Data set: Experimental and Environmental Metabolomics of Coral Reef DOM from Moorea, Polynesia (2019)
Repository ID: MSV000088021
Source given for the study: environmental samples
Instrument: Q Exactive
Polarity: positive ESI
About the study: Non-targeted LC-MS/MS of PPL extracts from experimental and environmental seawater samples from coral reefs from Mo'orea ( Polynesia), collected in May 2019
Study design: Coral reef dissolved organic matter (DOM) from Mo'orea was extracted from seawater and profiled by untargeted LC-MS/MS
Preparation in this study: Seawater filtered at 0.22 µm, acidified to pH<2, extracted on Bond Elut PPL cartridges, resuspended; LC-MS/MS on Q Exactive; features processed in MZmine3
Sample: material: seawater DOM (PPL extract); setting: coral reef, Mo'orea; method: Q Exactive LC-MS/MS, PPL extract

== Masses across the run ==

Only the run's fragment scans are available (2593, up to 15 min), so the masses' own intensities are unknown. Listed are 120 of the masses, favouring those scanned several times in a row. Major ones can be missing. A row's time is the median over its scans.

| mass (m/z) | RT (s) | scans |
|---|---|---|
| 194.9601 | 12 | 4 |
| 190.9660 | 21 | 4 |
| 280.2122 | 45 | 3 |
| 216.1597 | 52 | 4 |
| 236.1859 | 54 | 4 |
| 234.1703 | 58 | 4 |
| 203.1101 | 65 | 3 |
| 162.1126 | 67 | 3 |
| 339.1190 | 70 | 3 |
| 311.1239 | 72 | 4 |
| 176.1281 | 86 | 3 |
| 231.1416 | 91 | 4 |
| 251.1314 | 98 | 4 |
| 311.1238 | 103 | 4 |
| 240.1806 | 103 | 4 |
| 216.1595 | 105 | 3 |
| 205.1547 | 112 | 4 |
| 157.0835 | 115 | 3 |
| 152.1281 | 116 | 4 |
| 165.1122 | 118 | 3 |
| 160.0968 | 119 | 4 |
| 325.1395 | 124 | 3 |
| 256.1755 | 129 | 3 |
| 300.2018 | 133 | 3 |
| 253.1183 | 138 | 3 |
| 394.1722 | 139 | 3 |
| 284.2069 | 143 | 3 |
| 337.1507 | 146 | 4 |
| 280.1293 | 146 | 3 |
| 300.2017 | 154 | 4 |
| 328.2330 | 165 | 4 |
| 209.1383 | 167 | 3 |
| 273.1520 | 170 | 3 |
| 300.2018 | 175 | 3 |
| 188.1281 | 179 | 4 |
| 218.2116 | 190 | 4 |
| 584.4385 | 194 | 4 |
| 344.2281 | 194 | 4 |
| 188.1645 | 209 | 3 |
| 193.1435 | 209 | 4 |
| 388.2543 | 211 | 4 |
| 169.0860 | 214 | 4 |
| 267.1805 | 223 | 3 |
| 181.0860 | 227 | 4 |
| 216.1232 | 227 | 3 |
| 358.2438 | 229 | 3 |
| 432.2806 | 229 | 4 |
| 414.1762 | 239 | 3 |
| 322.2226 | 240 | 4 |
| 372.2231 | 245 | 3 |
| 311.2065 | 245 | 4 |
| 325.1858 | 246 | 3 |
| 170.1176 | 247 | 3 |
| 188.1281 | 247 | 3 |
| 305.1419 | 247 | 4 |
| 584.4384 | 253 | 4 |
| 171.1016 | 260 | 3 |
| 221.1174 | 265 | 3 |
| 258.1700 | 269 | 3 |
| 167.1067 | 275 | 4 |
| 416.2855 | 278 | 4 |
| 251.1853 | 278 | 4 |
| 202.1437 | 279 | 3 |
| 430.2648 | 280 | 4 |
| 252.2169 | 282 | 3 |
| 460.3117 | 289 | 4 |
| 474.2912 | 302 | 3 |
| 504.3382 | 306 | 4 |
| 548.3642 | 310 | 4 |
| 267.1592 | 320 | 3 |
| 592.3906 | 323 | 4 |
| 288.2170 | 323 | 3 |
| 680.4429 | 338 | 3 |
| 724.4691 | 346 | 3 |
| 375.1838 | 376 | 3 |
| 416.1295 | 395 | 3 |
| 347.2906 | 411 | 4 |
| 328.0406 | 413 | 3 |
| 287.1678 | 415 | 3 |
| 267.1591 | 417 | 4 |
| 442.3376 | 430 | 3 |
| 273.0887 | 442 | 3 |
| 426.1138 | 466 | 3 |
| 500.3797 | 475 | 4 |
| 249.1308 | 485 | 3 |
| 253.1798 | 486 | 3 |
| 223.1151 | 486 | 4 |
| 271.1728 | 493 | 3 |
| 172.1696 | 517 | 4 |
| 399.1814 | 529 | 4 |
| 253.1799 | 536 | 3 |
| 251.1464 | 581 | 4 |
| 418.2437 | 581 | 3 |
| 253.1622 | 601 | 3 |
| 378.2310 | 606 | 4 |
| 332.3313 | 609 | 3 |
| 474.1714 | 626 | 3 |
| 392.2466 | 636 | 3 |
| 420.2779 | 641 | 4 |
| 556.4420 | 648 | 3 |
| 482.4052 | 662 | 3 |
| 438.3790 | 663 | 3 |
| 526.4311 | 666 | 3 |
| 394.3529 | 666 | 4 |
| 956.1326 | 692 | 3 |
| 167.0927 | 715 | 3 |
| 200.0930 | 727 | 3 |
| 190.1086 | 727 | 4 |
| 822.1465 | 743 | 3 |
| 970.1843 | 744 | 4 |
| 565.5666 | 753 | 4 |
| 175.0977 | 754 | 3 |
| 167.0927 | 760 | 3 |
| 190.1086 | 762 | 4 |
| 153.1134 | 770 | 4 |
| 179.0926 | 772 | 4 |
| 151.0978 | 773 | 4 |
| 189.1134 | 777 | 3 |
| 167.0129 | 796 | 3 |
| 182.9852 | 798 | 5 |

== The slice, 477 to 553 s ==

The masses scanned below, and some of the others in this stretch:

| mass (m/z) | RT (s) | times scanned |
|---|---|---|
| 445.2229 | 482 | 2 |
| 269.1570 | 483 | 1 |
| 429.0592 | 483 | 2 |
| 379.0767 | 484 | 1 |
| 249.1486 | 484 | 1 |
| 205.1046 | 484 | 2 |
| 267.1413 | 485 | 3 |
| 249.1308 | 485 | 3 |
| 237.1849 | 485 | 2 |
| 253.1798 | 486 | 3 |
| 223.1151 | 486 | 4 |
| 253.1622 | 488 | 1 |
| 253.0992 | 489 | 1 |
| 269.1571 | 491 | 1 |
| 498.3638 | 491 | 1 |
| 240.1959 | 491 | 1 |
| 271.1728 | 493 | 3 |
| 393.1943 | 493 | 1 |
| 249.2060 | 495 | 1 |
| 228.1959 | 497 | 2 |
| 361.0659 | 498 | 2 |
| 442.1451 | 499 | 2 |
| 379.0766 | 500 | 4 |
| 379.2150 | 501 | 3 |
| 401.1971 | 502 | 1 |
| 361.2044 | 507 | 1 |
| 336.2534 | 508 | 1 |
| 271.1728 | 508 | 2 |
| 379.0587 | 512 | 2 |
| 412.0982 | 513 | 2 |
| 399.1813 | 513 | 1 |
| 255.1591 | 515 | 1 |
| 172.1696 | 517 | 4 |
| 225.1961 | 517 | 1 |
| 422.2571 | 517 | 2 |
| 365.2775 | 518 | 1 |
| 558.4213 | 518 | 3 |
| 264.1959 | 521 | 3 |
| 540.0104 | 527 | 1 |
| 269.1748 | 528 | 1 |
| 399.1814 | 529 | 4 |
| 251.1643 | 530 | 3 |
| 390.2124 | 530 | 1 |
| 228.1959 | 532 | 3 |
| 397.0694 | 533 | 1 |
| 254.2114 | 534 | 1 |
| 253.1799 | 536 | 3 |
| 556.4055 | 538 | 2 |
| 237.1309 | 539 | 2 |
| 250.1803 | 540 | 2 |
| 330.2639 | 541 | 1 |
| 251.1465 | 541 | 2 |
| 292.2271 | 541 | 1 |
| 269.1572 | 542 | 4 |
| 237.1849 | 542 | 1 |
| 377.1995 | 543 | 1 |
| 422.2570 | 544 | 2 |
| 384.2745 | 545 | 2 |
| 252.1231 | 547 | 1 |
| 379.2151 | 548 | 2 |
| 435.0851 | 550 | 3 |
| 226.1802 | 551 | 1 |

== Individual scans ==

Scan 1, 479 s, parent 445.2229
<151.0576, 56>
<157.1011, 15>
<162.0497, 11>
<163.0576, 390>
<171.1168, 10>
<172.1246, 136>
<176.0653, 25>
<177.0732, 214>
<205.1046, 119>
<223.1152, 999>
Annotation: Tentative composition C26H37O2S2+.
Fragment ions: 151.0576 = C9H11S+ | 163.0576 = C10H11S+ | 172.1246 = C13H16+• | 177.0732 = C11H13S+ | 205.1046 = C13H17S+ | 223.1152 = C13H19OS+

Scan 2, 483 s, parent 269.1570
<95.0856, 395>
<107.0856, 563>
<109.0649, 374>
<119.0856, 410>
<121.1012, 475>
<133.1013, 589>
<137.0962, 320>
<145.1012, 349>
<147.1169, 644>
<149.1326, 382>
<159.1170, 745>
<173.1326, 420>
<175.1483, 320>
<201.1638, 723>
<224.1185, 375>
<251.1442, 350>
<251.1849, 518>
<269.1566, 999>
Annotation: Likely formula C15H24O2S ([M+H]+, ion C15H25O2S+).
Fragment ions: 95.0856 = C7H11+ | 107.0856 = C8H11+ | 109.0649 = C7H9O+ | 119.0856 = C9H11+ | 121.1012 = C9H13+ | 133.1013 = C10H13+ | 137.0962 = C9H13O+ | 145.1012 = C11H13+ | 147.1169 = C11H15+ | 149.1326 = C11H17+ | 159.1170 = C12H15+ | 173.1326 = C13H17+ | 175.1483 = C13H19+ loss of C2H6O2S | 201.1638 = C15H21+ | 269.1566 = C15H25O2S+ (precursor)

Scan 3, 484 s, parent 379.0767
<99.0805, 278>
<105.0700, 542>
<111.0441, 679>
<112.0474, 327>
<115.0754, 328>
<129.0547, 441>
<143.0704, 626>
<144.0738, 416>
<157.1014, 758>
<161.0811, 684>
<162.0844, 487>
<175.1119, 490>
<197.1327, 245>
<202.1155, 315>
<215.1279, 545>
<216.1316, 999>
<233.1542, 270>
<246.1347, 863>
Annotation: Low-mass fragments fit 161.0811 C7H13O4+, 157.1014 C12H13+, 143.0704 C7H11O3+, 129.0547 C6H9O3+, 115.0754 C6H11O2+, 111.0441 C6H7O2+, 105.0700 C8H9+, 99.0805 C6H11O+. Formula: undetermined. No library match.

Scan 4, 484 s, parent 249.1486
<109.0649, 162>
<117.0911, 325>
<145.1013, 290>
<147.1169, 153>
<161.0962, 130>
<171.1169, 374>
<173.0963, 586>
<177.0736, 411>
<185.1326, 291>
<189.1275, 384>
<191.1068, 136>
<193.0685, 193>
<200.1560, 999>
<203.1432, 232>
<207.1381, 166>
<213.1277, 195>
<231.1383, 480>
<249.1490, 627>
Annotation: The ion is C15H21O3+.
Fragment ions: 109.0649 = C7H9O+ | 117.0911 = C6H13O2+ | 145.1013 = C11H13+ | 147.1169 = C11H15+ | 161.0962 = C11H13O+ loss of C4H8O2 | 171.1169 = C13H15+ loss of C2H6O3 | 173.0963 = C12H13O+ loss of C3H8O2 | 185.1326 = C14H17+ loss of CH2O2 + H2O | 189.1275 = C13H17O+ loss of C2H4O2 | 191.1068 = C12H15O2+ loss of C3H6O | 203.1432 = C14H19O+ loss of CH2O2 | 207.1381 = C13H19O2+ loss of C2H2O | 213.1277 = C15H17O+ loss of 2 H2O | 231.1383 = C15H19O2+ loss of H2O | 249.1490 = C15H21O3+ (precursor)

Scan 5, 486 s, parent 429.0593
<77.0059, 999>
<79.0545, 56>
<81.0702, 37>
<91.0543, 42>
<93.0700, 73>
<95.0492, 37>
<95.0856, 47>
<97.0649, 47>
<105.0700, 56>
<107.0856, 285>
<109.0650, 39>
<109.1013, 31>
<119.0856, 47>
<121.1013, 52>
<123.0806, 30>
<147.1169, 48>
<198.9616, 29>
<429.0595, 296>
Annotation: Low-mass fragments fit 121.1013 C9H13+, 107.0856 C8H11+, 105.0700 C8H9+, 93.0700 C7H9+, 79.0545 C6H7+. Formula candidates: C16H22BrN4O3S+ 0.15. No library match.

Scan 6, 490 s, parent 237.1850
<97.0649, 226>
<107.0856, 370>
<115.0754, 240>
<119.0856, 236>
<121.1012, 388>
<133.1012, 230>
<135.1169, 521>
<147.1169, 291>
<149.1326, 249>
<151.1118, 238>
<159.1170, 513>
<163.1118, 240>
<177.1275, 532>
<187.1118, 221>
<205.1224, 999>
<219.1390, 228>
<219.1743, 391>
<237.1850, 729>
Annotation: The ion is C15H25O2+.
Fragment ions: 97.0649 = C6H9O+ | 107.0856 = C8H11+ | 115.0754 = C6H11O2+ | 119.0856 = C9H11+ | 121.1012 = C9H13+ | 133.1012 = C10H13+ | 135.1169 = C10H15+ | 147.1169 = C11H15+ loss of C4H10O2 | 149.1326 = C11H17+ loss of C4H8O2 | 151.1118 = C10H15O+ loss of C5H10O | 159.1170 = C12H15+ | 163.1118 = C11H15O+ loss of C4H10O | 177.1275 = C12H17O+ loss of C3H8O | 219.1743 = C15H23O+ loss of H2O | 237.1850 = C15H25O2+ (precursor)

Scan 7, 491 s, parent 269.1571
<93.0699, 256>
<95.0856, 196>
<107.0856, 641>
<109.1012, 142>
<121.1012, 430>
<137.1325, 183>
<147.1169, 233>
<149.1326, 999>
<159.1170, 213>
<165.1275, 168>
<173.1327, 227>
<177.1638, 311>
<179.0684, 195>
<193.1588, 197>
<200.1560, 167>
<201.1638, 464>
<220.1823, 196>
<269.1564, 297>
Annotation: Tentative composition C15H25O2S+.
Fragment ions: 93.0699 = C7H9+ | 95.0856 = C7H11+ | 107.0856 = C8H11+ | 109.1012 = C8H13+ | 121.1012 = C9H13+ | 137.1325 = C10H17+ | 147.1169 = C11H15+ | 149.1326 = C11H17+ | 159.1170 = C12H15+ | 165.1275 = C11H17O+ | 173.1327 = C13H17+ | 177.1638 = C13H21+ loss of C2H4O2S | 193.1588 = C13H21O+ loss of C2H4OS | 200.1560 = C15H20+• | 201.1638 = C15H21+ | 220.1823 = C15H24O+• | 269.1564 = C15H25O2S+ (precursor)

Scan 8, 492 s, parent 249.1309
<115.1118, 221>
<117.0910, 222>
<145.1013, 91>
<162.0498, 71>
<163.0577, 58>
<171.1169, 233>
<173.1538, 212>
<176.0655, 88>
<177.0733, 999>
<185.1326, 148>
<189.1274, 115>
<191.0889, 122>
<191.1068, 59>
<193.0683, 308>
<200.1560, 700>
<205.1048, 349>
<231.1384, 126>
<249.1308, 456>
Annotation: Tentative composition C15H21OS+.
Fragment ions: 115.1118 = C7H15O+ | 145.1013 = C11H13+ | 163.0577 = C10H11S+ loss of C5H10O | 171.1169 = C13H15+ loss of C2H6OS | 177.0733 = C11H13S+ loss of C4H8O | 185.1326 = C14H17+ loss of CH4OS | 189.1274 = C13H17O+ loss of C2H4S | 191.0889 = C12H15S+ loss of C3H6O | 193.0683 = C11H13OS+ loss of C4H8 | 200.1560 = C15H20+• | 205.1048 = C13H17S+ loss of C2H4O | 249.1308 = C15H21OS+ (precursor)

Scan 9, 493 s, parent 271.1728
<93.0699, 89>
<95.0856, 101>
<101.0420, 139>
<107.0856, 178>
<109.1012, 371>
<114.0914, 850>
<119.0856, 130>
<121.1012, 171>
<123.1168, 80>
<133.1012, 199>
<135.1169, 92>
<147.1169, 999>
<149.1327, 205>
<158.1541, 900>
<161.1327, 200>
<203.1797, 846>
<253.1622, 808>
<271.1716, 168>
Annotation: Likely formula C15H26O2S ([M+H]+, ion C15H27O2S+).
Fragment ions: 93.0699 = C7H9+ | 95.0856 = C7H11+ | 101.0420 = C5H9S+ | 107.0856 = C8H11+ | 109.1012 = C8H13+ | 119.0856 = C9H11+ | 121.1012 = C9H13+ | 123.1168 = C9H15+ | 133.1012 = C10H13+ | 135.1169 = C10H15+ | 147.1169 = C11H15+ | 149.1327 = C11H17+ | 161.1327 = C12H17+ | 203.1797 = C15H23+ | 253.1622 = C15H25OS+ loss of H2O | 271.1716 = C15H27O2S+ (precursor)

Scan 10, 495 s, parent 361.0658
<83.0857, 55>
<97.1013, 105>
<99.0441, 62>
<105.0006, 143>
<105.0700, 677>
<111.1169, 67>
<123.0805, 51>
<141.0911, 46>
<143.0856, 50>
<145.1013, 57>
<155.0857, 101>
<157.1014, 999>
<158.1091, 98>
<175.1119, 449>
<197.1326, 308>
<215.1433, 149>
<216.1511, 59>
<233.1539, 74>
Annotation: Low-mass fragments fit 157.1014 C12H13+, 155.0857 C12H11+, 145.1013 C11H13+, 123.0805 C8H11O+, 111.1169 C8H15+, 105.0700 C8H9+, 99.0441 C5H7O2+, 97.1013 C7H13+, 83.0857 C6H11+. Formula candidates: C16H18BrN4O+ 0.27. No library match.

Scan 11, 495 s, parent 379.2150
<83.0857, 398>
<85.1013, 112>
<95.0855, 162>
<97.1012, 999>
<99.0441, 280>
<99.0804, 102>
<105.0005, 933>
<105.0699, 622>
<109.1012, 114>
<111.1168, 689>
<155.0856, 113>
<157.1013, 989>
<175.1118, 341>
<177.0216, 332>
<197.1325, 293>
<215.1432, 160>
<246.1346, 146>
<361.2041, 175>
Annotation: Likely formula C18H34O6S ([M+H]+, ion C18H35O6S+).
Fragment ions: 83.0857 = C6H11+ | 85.1013 = C6H13+ | 95.0855 = C7H11+ | 97.1012 = C7H13+ | 99.0441 = C5H7O2+ | 99.0804 = C6H11O+ | 105.0005 = C3H5O2S+ | 105.0699 = C8H9+ | 109.1012 = C8H13+ | 111.1168 = C8H15+ | 155.0856 = C12H11+ | 157.1013 = C12H13+ | 175.1118 = C12H15O+ | 177.0216 = C6H9O4S+ | 197.1325 = C15H17+ | 215.1432 = C15H19O+ | 361.2041 = C18H33O5S+ loss of H2O

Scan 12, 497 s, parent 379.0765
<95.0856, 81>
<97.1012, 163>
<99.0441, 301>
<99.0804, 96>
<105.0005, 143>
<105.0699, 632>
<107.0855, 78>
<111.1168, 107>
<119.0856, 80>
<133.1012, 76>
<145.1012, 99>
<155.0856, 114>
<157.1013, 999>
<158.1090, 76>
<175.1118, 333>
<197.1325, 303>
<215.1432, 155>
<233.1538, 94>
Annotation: Low-mass fragments fit 157.1013 C12H13+, 155.0856 C12H11+, 145.1012 C11H13+, 133.1012 C10H13+, 119.0856 C9H11+, 111.1168 C8H15+, 107.0855 C8H11+, 105.0699 C8H9+, 99.0804 C6H11O+, 99.0441 C5H7O2+, 97.1012 C7H13+, 95.0856 C7H11+. Formula candidates: C16H20BrN4O2+ 0.36; C19H20ClO4S+ 0.23. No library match.

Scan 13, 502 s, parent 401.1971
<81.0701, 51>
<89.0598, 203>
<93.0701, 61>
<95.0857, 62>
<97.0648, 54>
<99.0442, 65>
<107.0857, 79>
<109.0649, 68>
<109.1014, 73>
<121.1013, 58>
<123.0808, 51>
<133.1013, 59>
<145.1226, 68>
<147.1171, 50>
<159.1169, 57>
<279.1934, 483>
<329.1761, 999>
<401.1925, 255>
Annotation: Comes out with scan 11, and the two masses fit one molecule, C18H34O6S, as [M+H]+ there and [M+Na]+ here. The ion is then C18H34NaO6S+.
Fragment ions: 81.0701 = C6H9+ | 89.0598 = C4H9O2+ | 93.0701 = C7H9+ | 95.0857 = C7H11+ | 97.0648 = C6H9O+ | 99.0442 = C5H7O2+ | 107.0857 = C8H11+ | 109.0649 = C7H9O+ | 109.1014 = C8H13+ | 121.1013 = C9H13+ | 123.0808 = C8H11O+ | 133.1013 = C10H13+ | 145.1226 = C8H17O2+ | 147.1171 = C11H15+ | 159.1169 = C12H15+ | 279.1934 = C15H28NaO3+ | 329.1761 = C15H30NaO4S+ loss of C3H4O2 | 401.1925 = C18H34NaO6S+ (precursor)

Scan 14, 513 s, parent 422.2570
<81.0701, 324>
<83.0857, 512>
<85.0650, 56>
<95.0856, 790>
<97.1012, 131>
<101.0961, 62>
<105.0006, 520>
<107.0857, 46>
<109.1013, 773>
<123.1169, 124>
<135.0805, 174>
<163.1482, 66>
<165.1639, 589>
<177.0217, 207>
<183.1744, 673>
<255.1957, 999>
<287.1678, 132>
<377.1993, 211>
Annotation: Tentative composition C20H40NO6S+. Another ion of the same compound would help confirm this.
Fragment ions: 81.0701 = C6H9+ | 83.0857 = C6H11+ | 85.0650 = C5H9O+ | 95.0856 = C7H11+ | 97.1012 = C7H13+ | 101.0961 = C6H13O+ | 105.0006 = C3H5O2S+ | 107.0857 = C8H11+ | 109.1013 = C8H13+ | 123.1169 = C9H15+ | 135.0805 = C9H11O+ | 163.1482 = C12H19+ | 165.1639 = C12H21+ | 177.0217 = C6H9O4S+ | 183.1744 = C12H23O+ | 255.1957 = C15H27O3+ | 287.1678 = C15H27O3S+ | 377.1993 = C18H33O6S+ loss of C2H7N

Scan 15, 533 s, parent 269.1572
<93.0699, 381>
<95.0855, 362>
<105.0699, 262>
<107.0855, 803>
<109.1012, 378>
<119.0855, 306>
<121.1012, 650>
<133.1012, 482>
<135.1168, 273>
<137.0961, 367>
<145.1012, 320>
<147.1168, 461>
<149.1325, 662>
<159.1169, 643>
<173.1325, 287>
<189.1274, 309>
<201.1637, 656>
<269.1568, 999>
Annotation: Tentative composition C15H25O2S+.
Fragment ions: 93.0699 = C7H9+ | 95.0855 = C7H11+ | 105.0699 = C8H9+ | 107.0855 = C8H11+ | 109.1012 = C8H13+ | 119.0855 = C9H11+ | 121.1012 = C9H13+ | 133.1012 = C10H13+ | 135.1168 = C10H15+ | 137.0961 = C9H13O+ | 145.1012 = C11H13+ | 147.1168 = C11H15+ | 149.1325 = C11H17+ | 159.1169 = C12H15+ | 173.1325 = C13H17+ | 189.1274 = C13H17O+ | 201.1637 = C15H21+ | 269.1568 = C15H25O2S+ (precursor)

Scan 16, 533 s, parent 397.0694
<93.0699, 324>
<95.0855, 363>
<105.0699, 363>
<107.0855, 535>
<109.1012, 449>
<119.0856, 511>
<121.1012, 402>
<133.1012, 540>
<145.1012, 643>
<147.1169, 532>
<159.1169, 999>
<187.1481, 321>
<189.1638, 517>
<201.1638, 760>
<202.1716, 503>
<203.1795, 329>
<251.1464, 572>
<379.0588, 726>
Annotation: Neutral losses: H2O to 379.0588. Low-mass fragments fit 159.1169 C12H15+, 147.1169 C11H15+, 145.1012 C11H13+, 133.1012 C10H13+, 121.1012 C9H13+, 119.0856 C9H11+, 109.1012 C8H13+, 107.0855 C8H11+, 105.0699 C8H9+, 95.0855 C7H11+, 93.0699 C7H9+. Formula candidates: C16H22BrN4OS+ 0.30. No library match.

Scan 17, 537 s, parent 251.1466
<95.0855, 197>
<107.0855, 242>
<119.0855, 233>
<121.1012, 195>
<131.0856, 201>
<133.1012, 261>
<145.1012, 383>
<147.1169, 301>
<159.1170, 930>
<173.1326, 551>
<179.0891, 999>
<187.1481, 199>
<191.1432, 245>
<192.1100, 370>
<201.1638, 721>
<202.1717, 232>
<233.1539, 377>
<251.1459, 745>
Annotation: Tentative composition C15H23OS+. Another ion of the same compound would help confirm this.
Fragment ions: 95.0855 = C7H11+ | 107.0855 = C8H11+ | 119.0855 = C9H11+ | 121.1012 = C9H13+ | 131.0856 = C10H11+ | 133.1012 = C10H13+ | 145.1012 = C11H13+ | 147.1169 = C11H15+ | 159.1170 = C12H15+ loss of C3H8OS | 173.1326 = C13H17+ loss of C2H6OS | 179.0891 = C11H15S+ loss of C4H8O | 187.1481 = C14H19+ loss of CH4OS | 191.1432 = C13H19O+ loss of C2H4S | 201.1638 = C15H21+ loss of H2OS | 202.1717 = C15H22+• | 251.1459 = C15H23OS+ (precursor)

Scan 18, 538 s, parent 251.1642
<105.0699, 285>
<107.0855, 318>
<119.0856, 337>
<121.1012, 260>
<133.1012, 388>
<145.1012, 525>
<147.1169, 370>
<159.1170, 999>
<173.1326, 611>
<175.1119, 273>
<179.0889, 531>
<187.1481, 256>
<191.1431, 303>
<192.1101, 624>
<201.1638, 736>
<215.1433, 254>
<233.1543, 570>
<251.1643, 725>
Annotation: Likely formula C15H22O3 ([M+H]+, ion C15H23O3+).
Fragment ions: 105.0699 = C8H9+ | 107.0855 = C8H11+ | 119.0856 = C9H11+ | 121.1012 = C9H13+ | 133.1012 = C10H13+ | 145.1012 = C11H13+ | 147.1169 = C11H15+ | 159.1170 = C12H15+ loss of C3H8O3 | 173.1326 = C13H17+ loss of C2H6O3 | 175.1119 = C12H15O+ loss of C3H8O2 | 187.1481 = C14H19+ loss of CH2O2 + H2O | 191.1431 = C13H19O+ loss of C2H4O2 | 215.1433 = C15H19O+ loss of 2 H2O | 233.1543 = C15H21O2+ loss of H2O | 251.1643 = C15H23O3+ (precursor)

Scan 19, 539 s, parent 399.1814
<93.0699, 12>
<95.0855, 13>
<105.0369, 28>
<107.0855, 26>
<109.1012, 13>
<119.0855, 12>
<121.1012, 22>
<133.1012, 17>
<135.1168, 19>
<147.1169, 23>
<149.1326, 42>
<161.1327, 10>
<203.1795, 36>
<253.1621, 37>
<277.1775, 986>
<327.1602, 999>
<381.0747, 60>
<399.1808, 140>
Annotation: Tentative composition C23H27O6+. Possibly formed in the source.
Fragment ions: 149.1326 = C11H17+ | 327.1602 = C20H23O4+ loss of C3H4O2 | 399.1808 = C23H27O6+ (precursor)

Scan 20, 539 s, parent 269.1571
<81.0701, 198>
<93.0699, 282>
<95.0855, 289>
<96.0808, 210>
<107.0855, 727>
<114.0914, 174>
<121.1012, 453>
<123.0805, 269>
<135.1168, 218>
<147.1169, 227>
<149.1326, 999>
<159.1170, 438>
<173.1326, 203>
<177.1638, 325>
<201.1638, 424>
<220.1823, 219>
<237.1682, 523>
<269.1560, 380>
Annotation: Tentative composition C15H25O2S+. A better scan would help confirm this.
Fragment ions: 81.0701 = C6H9+ | 93.0699 = C7H9+ | 95.0855 = C7H11+ | 107.0855 = C8H11+ | 121.1012 = C9H13+ | 123.0805 = C8H11O+ | 135.1168 = C10H15+ | 147.1169 = C11H15+ | 149.1326 = C11H17+ | 159.1170 = C12H15+ | 173.1326 = C13H17+ | 177.1638 = C13H21+ loss of C2H4O2S | 201.1638 = C15H21+ | 220.1823 = C15H24O+• | 269.1560 = C15H25O2S+ (precursor)

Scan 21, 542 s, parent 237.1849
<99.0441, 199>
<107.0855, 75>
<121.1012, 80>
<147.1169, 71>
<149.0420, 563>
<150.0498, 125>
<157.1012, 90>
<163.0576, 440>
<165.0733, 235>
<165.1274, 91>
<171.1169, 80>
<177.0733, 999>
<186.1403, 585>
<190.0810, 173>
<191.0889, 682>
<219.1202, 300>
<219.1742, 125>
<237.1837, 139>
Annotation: Likely formula C15H24O2 ([M+H]+, ion C15H25O2+). Some main peaks are unassigned, so the spectrum may be mixed.

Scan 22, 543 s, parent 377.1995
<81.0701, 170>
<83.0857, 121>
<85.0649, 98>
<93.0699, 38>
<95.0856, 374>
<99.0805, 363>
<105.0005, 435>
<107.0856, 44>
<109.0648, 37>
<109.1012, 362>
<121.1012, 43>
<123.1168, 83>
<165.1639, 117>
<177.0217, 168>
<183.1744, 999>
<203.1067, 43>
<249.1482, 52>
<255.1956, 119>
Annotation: Low-mass fragments fit 165.1639 C12H21+, 123.1168 C9H15+, 109.1012 C8H13+, 99.0805 C6H11O+, 95.0856 C7H11+, 85.0649 C5H9O+, 83.0857 C6H11+, 81.0701 C6H9+. Formula candidates: C18H33O6S+ 0.40. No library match.

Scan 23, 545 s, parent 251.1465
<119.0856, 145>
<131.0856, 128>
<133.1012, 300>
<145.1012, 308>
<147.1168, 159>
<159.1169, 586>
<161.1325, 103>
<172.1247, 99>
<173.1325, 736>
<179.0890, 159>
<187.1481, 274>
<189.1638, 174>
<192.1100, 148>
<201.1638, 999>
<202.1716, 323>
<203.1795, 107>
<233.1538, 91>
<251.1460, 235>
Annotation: Tentative composition C15H23OS+.
Fragment ions: 119.0856 = C9H11+ | 131.0856 = C10H11+ | 133.1012 = C10H13+ | 145.1012 = C11H13+ | 147.1168 = C11H15+ | 159.1169 = C12H15+ loss of C3H8OS | 161.1325 = C12H17+ loss of C3H6OS | 173.1325 = C13H17+ loss of C2H6OS | 179.0890 = C11H15S+ loss of C4H8O | 187.1481 = C14H19+ loss of CH4OS | 189.1638 = C14H21+ loss of CH2OS | 201.1638 = C15H21+ loss of H2OS | 202.1716 = C15H22+• | 203.1795 = C15H23+ loss of OS | 251.1460 = C15H23OS+ (precursor)

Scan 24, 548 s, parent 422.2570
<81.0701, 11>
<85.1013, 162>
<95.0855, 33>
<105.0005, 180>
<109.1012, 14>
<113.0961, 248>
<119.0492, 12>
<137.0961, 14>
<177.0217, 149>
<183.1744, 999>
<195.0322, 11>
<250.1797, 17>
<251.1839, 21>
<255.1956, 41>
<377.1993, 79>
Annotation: Tentative composition C20H40NO6S+. Another ion of the same compound would help confirm this.
Fragment ions: 85.1013 = C6H13+ | 105.0005 = C3H5O2S+ | 113.0961 = C7H13O+ | 177.0217 = C6H9O4S+ | 183.1744 = C12H23O+ | 255.1956 = C15H27O3+ | 377.1993 = C18H33O6S+ loss of C2H7N

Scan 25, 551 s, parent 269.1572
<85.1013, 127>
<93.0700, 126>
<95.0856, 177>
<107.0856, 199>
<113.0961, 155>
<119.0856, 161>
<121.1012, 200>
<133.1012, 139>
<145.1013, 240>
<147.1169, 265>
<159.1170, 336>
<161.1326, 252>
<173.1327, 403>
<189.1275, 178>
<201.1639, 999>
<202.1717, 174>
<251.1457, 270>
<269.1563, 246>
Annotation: Tentative composition C15H25O2S+.
Fragment ions: 85.1013 = C6H13+ | 93.0700 = C7H9+ | 95.0856 = C7H11+ | 107.0856 = C8H11+ | 113.0961 = C7H13O+ | 119.0856 = C9H11+ | 121.1012 = C9H13+ | 133.1012 = C10H13+ | 145.1013 = C11H13+ | 147.1169 = C11H15+ | 159.1170 = C12H15+ | 161.1326 = C12H17+ | 173.1327 = C13H17+ | 189.1275 = C13H17O+ | 201.1639 = C15H21+ | 202.1717 = C15H22+• | 251.1457 = C15H23OS+ loss of H2O | 269.1563 = C15H25O2S+ (precursor)

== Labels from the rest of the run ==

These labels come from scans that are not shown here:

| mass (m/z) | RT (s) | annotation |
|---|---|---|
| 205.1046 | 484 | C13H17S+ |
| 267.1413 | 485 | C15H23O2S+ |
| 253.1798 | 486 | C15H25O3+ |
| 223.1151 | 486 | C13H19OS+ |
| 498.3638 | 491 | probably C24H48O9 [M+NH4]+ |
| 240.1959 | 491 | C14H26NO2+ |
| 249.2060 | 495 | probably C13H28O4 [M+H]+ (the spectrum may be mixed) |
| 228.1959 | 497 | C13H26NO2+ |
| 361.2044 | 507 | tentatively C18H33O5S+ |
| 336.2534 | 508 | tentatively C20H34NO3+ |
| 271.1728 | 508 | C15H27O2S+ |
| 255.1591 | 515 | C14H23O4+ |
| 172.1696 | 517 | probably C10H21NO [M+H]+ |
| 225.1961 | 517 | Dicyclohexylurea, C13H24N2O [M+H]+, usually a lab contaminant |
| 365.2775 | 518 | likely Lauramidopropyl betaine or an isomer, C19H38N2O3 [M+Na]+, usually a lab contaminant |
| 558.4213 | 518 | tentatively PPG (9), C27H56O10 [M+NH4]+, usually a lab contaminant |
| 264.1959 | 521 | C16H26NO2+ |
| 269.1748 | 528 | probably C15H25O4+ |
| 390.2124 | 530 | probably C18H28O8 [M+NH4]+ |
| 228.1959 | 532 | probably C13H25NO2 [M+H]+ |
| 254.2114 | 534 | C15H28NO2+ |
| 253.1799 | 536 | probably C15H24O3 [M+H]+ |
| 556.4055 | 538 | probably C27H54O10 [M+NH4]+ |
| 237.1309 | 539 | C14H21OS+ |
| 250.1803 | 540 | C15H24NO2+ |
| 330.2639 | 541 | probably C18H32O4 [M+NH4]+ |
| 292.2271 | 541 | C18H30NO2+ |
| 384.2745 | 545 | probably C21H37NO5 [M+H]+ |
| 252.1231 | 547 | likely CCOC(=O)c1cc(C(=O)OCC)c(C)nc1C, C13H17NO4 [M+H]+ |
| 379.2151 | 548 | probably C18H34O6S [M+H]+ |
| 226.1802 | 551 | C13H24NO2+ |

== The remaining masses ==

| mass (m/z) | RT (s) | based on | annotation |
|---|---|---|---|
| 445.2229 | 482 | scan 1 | tentatively C26H37O2S2+ |
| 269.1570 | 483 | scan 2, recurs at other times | probably C15H24O2S [M+H]+ (perhaps background, or a peak's tail) |
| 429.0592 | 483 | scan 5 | unknown |
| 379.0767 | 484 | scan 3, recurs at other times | unknown (perhaps background, or a peak's tail) |
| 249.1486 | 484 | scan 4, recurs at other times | C15H21O3+ (perhaps background, or a peak's tail) |
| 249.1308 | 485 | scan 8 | tentatively C15H21OS+ |
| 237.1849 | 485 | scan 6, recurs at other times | C15H25O2+ (perhaps background, or a peak's tail) |
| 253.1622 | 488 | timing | probably [M+H-H2O]+ of the molecule that gives 271.1728 (C15H26O2S) |
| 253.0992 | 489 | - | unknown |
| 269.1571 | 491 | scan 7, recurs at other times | tentatively C15H25O2S+ (perhaps background, or a peak's tail) |
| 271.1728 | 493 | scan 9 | probably C15H26O2S [M+H]+ |
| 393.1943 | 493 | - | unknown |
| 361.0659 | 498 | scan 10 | unknown |
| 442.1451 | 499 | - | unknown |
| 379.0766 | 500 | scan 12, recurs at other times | unknown (perhaps background, or a peak's tail) |
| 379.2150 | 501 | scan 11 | probably C18H34O6S [M+H]+ |
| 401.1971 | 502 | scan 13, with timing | probably [M+Na]+ of the molecule that gives 379.2150 (C18H34O6S) |
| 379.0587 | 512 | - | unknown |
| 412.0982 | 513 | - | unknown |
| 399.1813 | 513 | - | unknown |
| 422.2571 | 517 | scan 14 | tentatively C20H40NO6S+ |
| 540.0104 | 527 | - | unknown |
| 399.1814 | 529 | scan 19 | tentatively C23H27O6+ |
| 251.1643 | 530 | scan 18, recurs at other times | probably C15H22O3 [M+H]+ (perhaps background, or a peak's tail) |
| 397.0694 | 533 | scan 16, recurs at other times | unknown (perhaps background, or a peak's tail) |
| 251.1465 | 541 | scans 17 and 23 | tentatively C15H23OS+ |
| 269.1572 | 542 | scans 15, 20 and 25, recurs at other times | tentatively C15H25O2S+ (perhaps background, or a peak's tail) |
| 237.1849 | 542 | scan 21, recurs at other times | probably C15H24O2 [M+H]+ (the spectrum may be mixed) (perhaps background, or a peak's tail) |
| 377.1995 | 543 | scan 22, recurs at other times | unknown (perhaps background, or a peak's tail) |
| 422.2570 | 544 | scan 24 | tentatively C20H40NO6S+ |
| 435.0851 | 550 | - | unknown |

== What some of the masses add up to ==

- At 493 s, 2 masses probably come from one molecule, C15H26O2S: 271.1728 [M+H]+ and 253.1622 [M+H-H2O]+.
- At 501 s, 2 masses probably come from one molecule, C18H34O6S: 379.2150 [M+H]+ and 401.1971 [M+Na]+.